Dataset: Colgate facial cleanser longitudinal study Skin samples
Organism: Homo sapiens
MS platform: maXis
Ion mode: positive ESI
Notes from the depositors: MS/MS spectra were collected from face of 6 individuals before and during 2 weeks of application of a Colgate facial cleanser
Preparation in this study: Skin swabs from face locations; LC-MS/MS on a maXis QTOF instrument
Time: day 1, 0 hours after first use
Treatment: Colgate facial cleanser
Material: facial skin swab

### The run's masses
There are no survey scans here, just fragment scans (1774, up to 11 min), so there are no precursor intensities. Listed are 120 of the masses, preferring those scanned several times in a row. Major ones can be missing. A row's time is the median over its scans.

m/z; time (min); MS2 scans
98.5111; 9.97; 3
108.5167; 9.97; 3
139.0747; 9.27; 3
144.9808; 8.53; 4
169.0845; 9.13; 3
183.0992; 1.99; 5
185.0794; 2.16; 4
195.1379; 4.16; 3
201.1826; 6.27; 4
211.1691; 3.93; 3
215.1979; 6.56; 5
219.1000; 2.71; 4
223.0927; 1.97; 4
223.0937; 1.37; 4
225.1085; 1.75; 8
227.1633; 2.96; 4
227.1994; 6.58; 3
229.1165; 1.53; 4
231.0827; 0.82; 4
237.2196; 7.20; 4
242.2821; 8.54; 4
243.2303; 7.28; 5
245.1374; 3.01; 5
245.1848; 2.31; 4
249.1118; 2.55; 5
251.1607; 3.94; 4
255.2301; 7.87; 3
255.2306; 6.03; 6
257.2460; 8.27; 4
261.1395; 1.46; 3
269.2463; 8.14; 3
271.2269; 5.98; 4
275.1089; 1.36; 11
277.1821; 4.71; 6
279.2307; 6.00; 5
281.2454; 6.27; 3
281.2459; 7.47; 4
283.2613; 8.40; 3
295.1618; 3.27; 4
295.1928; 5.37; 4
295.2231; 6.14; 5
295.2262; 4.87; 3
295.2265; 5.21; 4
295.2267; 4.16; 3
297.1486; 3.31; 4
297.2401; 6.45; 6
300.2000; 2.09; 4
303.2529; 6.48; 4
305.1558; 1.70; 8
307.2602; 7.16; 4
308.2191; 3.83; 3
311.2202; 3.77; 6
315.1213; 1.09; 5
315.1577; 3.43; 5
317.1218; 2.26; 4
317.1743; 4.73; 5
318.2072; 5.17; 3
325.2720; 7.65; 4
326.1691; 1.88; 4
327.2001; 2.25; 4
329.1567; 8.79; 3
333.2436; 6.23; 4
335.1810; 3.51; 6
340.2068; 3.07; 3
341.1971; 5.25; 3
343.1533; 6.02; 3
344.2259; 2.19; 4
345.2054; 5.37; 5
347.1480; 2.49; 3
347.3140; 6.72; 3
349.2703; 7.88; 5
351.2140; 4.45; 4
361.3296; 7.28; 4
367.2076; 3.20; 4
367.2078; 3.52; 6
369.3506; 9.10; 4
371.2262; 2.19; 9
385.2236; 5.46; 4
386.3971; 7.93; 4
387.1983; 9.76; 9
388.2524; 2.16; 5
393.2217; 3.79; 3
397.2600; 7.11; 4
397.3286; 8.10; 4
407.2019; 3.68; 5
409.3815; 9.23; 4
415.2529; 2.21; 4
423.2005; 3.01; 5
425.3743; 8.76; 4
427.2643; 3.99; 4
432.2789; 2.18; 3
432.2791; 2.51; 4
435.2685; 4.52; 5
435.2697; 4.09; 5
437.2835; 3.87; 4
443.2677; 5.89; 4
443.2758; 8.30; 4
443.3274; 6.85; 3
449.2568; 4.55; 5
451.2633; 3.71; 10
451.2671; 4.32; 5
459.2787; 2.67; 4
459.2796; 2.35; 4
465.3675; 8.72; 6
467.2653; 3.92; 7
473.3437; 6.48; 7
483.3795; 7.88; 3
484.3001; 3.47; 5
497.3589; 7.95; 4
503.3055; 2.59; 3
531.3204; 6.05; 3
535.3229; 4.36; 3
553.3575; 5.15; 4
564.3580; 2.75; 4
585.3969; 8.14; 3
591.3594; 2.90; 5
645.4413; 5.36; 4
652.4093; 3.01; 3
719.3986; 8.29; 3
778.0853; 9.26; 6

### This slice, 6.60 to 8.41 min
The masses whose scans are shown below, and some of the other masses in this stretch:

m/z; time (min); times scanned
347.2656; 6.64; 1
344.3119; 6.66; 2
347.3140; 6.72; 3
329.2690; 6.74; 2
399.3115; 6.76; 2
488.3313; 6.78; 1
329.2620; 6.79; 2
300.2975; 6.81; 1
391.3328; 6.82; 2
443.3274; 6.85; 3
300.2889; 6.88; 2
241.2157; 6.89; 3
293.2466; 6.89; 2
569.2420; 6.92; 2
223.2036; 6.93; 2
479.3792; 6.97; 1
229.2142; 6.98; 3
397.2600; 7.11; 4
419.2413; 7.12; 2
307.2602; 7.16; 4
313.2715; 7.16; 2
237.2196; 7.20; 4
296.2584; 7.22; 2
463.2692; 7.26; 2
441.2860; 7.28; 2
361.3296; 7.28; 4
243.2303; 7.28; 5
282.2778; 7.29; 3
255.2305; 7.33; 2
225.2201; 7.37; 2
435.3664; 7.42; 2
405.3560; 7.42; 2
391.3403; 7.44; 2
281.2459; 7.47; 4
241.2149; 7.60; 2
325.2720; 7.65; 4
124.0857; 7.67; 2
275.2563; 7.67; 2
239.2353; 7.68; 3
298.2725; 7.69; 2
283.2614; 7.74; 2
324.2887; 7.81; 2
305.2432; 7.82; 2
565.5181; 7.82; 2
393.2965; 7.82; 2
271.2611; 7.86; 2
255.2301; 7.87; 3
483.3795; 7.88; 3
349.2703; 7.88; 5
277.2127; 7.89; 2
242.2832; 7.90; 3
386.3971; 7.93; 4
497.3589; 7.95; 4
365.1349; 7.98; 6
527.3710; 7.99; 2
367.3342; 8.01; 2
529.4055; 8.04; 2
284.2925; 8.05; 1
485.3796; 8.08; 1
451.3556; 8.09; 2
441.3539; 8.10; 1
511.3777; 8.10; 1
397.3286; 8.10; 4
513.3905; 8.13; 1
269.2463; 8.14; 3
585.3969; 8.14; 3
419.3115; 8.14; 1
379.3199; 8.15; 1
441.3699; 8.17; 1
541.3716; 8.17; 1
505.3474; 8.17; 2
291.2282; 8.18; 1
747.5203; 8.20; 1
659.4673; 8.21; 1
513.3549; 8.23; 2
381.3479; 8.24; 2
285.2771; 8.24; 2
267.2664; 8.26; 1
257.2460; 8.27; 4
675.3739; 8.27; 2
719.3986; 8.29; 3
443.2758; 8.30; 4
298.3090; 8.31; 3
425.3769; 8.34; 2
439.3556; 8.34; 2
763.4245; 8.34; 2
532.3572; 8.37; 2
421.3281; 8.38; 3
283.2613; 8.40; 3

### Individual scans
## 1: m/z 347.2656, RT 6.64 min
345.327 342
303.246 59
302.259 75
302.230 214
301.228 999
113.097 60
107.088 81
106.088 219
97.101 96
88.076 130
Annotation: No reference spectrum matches. Formula: undetermined. Small ions: 113.097 C7H13O+, 97.101 C7H13+, 88.076 C4H10NO+.

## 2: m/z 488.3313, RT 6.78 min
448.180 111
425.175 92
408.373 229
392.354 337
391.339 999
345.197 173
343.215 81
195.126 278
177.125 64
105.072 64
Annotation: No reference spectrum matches. Formula: undetermined. Losses from the precursor: SO3 to 408.373.

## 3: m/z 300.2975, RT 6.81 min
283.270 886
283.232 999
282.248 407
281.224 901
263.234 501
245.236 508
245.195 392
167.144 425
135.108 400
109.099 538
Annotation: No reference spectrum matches. Formula: undetermined. Losses from the precursor: NH3 to 283.270.

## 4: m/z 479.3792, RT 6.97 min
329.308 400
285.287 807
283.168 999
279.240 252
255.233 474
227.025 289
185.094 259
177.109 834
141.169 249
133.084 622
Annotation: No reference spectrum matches. Formula: undetermined.

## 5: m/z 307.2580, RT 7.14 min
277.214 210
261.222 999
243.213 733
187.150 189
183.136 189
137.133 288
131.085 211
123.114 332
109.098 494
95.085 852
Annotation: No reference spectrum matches. Formula: undetermined. Small ions: 95.085 C7H11+.

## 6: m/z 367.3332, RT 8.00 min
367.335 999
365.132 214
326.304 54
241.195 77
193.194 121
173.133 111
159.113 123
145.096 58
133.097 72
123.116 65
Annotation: Composition C27H43+; not identified further. A better scan would help confirm this.

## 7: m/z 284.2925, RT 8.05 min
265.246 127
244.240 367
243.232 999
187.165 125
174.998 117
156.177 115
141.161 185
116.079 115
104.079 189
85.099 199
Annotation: Composition C18H38NO+; not identified further. A better scan would help confirm this. Much of the strong signal is not assigned to this ion.

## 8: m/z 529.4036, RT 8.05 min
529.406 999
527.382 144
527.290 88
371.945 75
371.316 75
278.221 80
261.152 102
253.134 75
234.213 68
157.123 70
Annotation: Ion formula probably C28H58NaO7+. This ion alone may not settle the call.

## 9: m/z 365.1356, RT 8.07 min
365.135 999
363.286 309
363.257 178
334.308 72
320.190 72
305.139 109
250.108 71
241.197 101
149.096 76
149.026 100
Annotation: Ion formula probably C20H22NaO5+. A better scan would help confirm this.

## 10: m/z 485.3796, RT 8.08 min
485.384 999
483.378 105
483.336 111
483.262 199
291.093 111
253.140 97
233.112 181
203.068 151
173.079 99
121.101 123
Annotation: Ion formula probably C26H54NaO6+. This ion alone may not settle the call.

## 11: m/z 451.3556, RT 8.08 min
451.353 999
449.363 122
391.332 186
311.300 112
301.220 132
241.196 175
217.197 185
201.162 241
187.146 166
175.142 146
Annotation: Composition C31H47O2+; not identified further.

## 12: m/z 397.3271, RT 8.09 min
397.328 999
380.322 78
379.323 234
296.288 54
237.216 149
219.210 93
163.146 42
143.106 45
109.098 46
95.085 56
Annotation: Composition C24H45O4+; not identified further. A better scan would help confirm this.

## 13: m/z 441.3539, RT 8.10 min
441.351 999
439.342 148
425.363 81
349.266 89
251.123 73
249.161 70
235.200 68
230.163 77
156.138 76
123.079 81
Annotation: Ion formula probably C24H50NaO5+. This ion alone may not settle the call.

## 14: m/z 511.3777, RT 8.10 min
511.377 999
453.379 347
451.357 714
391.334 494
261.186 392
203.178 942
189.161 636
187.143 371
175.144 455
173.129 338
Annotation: Composition C33H51O4+; not identified further. Much of the strong signal is not assigned to this ion.

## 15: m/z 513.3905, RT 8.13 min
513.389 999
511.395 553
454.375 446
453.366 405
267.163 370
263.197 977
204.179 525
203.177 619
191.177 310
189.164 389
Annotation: Composition C33H53O4+; not identified further. A better scan would help confirm this. Much of the strong signal is not assigned to this ion.

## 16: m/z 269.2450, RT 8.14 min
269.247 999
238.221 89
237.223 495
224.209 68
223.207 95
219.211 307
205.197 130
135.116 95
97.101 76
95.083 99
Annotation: A weak lead: FA 16:1 methyl ester, C17H32O2, [M+H]+. (p = 0.59).
Fragment ions:
97.101 C7H13+
135.116 C10H15+
219.211 C16H27+
223.207 C15H27O+ (C2H6O lost)
237.223 C16H29O+ (CH4O lost)
269.247 C17H33O2+ (precursor)

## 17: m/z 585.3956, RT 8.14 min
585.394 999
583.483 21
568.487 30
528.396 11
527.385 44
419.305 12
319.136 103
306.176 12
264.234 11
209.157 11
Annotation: Composition C30H58NaO9+; not identified further. A better scan would help confirm this.

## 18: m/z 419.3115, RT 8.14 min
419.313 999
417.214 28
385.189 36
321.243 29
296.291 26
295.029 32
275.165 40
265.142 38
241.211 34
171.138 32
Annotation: Ion formula probably C24H44NaO4+. A better scan would help confirm this.

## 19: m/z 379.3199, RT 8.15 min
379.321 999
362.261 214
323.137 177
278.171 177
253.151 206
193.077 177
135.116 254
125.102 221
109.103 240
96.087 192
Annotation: Ion formula probably C24H43O3+. This ion alone may not settle the call.

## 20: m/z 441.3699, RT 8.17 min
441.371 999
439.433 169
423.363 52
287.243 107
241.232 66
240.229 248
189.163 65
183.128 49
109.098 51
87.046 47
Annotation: Ion formula probably C30H49O2+. A better scan would help confirm this.

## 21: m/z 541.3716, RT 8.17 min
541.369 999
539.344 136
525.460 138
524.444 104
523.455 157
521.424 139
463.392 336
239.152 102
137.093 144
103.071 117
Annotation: Ion formula probably C28H54NaO8+. A better scan would help confirm this. Much of the strong signal is not assigned to this ion.

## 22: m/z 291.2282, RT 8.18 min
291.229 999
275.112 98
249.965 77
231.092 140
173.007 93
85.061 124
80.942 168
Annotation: Appears at about the same time as scan 16, and the two masses fit one molecule, C17H32O2, as [M+H]+ there and [M+Na]+ here. The ion is then C17H32NaO2+.

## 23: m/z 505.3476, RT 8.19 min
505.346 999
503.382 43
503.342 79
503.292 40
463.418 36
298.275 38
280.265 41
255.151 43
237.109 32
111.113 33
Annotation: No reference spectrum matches. Formula: undetermined.

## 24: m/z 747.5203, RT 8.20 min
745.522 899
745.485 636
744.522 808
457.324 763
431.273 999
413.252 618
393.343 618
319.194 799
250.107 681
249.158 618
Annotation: Ion formula probably C38H76NaO12+. A better scan would help confirm this.

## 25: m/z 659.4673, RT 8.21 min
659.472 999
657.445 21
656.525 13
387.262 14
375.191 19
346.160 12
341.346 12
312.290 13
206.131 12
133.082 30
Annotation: Ion formula probably C34H68NaO10+. This ion alone may not settle the call.

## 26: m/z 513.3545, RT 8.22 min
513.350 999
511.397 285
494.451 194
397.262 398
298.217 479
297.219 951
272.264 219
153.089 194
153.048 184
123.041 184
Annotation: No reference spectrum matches. Formula: undetermined.

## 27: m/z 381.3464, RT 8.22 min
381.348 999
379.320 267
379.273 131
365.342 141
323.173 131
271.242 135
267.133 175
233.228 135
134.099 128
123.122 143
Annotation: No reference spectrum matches. Formula: undetermined.

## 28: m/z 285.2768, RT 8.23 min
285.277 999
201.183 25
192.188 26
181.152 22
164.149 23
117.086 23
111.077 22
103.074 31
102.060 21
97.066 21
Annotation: Ion formula probably C18H37O2+.

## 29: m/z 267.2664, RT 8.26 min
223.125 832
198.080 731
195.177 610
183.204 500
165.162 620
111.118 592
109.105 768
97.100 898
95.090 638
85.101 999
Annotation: Ion formula probably C18H35O+.

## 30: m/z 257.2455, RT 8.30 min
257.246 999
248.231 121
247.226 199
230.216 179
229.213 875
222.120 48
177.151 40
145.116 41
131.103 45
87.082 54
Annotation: Composition C16H33O2+; not identified further. A better scan would help confirm this. Much of the strong signal is not assigned to this ion.

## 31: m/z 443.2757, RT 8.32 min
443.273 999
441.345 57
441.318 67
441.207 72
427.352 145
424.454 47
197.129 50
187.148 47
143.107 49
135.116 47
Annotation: Ion formula probably C25H40NaO5+. This ion alone may not settle the call.

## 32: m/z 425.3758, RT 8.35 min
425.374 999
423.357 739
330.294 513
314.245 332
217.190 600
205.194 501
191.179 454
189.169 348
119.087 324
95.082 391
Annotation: Ion formula probably C30H49O+.

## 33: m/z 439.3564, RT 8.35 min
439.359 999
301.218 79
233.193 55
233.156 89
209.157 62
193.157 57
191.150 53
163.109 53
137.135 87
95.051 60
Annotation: Ion formula probably C30H47O2+.

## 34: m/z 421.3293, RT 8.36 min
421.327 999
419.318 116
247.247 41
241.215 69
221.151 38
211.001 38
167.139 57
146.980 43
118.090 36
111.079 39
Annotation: Ion formula probably C26H45O4+.

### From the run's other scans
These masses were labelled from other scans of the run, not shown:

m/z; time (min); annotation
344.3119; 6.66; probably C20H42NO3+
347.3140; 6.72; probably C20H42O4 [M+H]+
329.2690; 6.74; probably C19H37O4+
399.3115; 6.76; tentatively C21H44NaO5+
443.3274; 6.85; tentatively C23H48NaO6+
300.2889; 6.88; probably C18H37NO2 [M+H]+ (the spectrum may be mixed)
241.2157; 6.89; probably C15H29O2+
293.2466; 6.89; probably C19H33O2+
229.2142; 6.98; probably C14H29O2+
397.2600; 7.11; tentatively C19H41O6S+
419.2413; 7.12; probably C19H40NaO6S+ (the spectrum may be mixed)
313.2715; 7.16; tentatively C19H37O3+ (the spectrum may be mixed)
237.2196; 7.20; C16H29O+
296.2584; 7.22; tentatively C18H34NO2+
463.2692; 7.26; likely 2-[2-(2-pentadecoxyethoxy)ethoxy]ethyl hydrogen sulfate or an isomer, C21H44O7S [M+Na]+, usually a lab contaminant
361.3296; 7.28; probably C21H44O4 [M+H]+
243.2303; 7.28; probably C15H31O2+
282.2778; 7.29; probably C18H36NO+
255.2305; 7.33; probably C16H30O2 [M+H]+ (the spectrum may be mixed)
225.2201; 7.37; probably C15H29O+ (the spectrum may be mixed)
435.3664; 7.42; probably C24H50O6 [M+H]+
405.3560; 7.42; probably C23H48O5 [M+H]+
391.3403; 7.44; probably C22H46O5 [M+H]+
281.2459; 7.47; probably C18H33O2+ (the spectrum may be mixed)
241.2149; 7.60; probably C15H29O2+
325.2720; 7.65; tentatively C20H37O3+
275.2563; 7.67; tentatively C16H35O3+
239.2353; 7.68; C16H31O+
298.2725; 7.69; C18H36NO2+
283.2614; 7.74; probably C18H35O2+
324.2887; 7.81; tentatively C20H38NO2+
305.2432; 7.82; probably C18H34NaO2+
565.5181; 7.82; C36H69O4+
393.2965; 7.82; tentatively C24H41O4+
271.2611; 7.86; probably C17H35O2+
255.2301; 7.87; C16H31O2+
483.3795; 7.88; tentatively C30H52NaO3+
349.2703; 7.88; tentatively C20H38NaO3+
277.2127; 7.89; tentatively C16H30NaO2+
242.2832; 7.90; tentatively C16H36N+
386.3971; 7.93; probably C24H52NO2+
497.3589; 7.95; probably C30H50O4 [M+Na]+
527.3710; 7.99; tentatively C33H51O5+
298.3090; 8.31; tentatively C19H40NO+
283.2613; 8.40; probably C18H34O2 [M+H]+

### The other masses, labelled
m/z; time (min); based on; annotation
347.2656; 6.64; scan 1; unlabelled
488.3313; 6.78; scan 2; unlabelled
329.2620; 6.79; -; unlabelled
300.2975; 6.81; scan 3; unlabelled
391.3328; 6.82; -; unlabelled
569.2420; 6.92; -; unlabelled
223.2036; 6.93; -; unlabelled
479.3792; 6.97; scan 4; unlabelled
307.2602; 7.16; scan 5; unlabelled
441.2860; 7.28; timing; probably [M+H]+ of the molecule that gives 463.2692 (C21H44O7S), usually a lab contaminant
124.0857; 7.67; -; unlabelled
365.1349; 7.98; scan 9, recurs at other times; tentatively C20H22NaO5+ (perhaps background, or a peak's tail)
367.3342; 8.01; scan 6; probably C27H43+
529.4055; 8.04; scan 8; tentatively C28H58NaO7+
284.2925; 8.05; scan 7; probably C18H38NO+ (the spectrum may be mixed)
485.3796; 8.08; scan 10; tentatively C26H54NaO6+
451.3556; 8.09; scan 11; probably C31H47O2+
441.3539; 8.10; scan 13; tentatively C24H50NaO5+
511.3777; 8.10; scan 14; probably C33H51O4+ (the spectrum may be mixed)
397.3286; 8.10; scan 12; probably C24H45O4+
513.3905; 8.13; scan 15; probably C33H53O4+ (the spectrum may be mixed)
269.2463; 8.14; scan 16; tentatively FA 16:1 methyl ester, C17H32O2 [M+H]+
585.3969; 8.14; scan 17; probably C30H58NaO9+, in a PEG-type series, so probably a contaminant
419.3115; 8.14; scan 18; tentatively C24H44NaO4+
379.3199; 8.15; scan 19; tentatively C24H43O3+
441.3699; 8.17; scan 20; tentatively C30H49O2+
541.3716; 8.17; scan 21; tentatively C28H54NaO8+ (the spectrum may be mixed), in a PEG-type series, so probably a contaminant
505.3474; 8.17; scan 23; unlabelled
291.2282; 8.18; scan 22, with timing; probably [M+Na]+ of the molecule that gives 269.2463 (tentatively FA 16:1 methyl ester)
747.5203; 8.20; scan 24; tentatively C38H76NaO12+
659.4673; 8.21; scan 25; tentatively C34H68NaO10+
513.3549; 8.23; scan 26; unlabelled
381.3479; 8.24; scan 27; unlabelled
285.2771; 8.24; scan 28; tentatively C18H37O2+
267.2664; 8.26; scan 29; tentatively C18H35O+
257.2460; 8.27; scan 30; probably C16H33O2+ (the spectrum may be mixed)
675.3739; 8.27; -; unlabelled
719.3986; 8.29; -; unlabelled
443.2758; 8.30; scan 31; tentatively C25H40NaO5+
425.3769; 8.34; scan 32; tentatively C30H49O+
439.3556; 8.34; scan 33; tentatively C30H47O2+
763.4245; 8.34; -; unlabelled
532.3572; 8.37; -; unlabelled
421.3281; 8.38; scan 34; tentatively C26H45O4+

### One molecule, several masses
- At 7.26 min, 2 masses probably come from one molecule, likely 2-[2-(2-pentadecoxyethoxy)ethoxy]ethyl hydrogen sulfate or an isomer (C21H44O7S), usually a lab contaminant: 463.2692 [M+Na]+ and 441.2860 [M+H]+.
- At 8.14 min, 2 masses probably come from one molecule, tentatively FA 16:1 methyl ester (C17H32O2): 269.2463 [M+H]+ and 291.2282 [M+Na]+.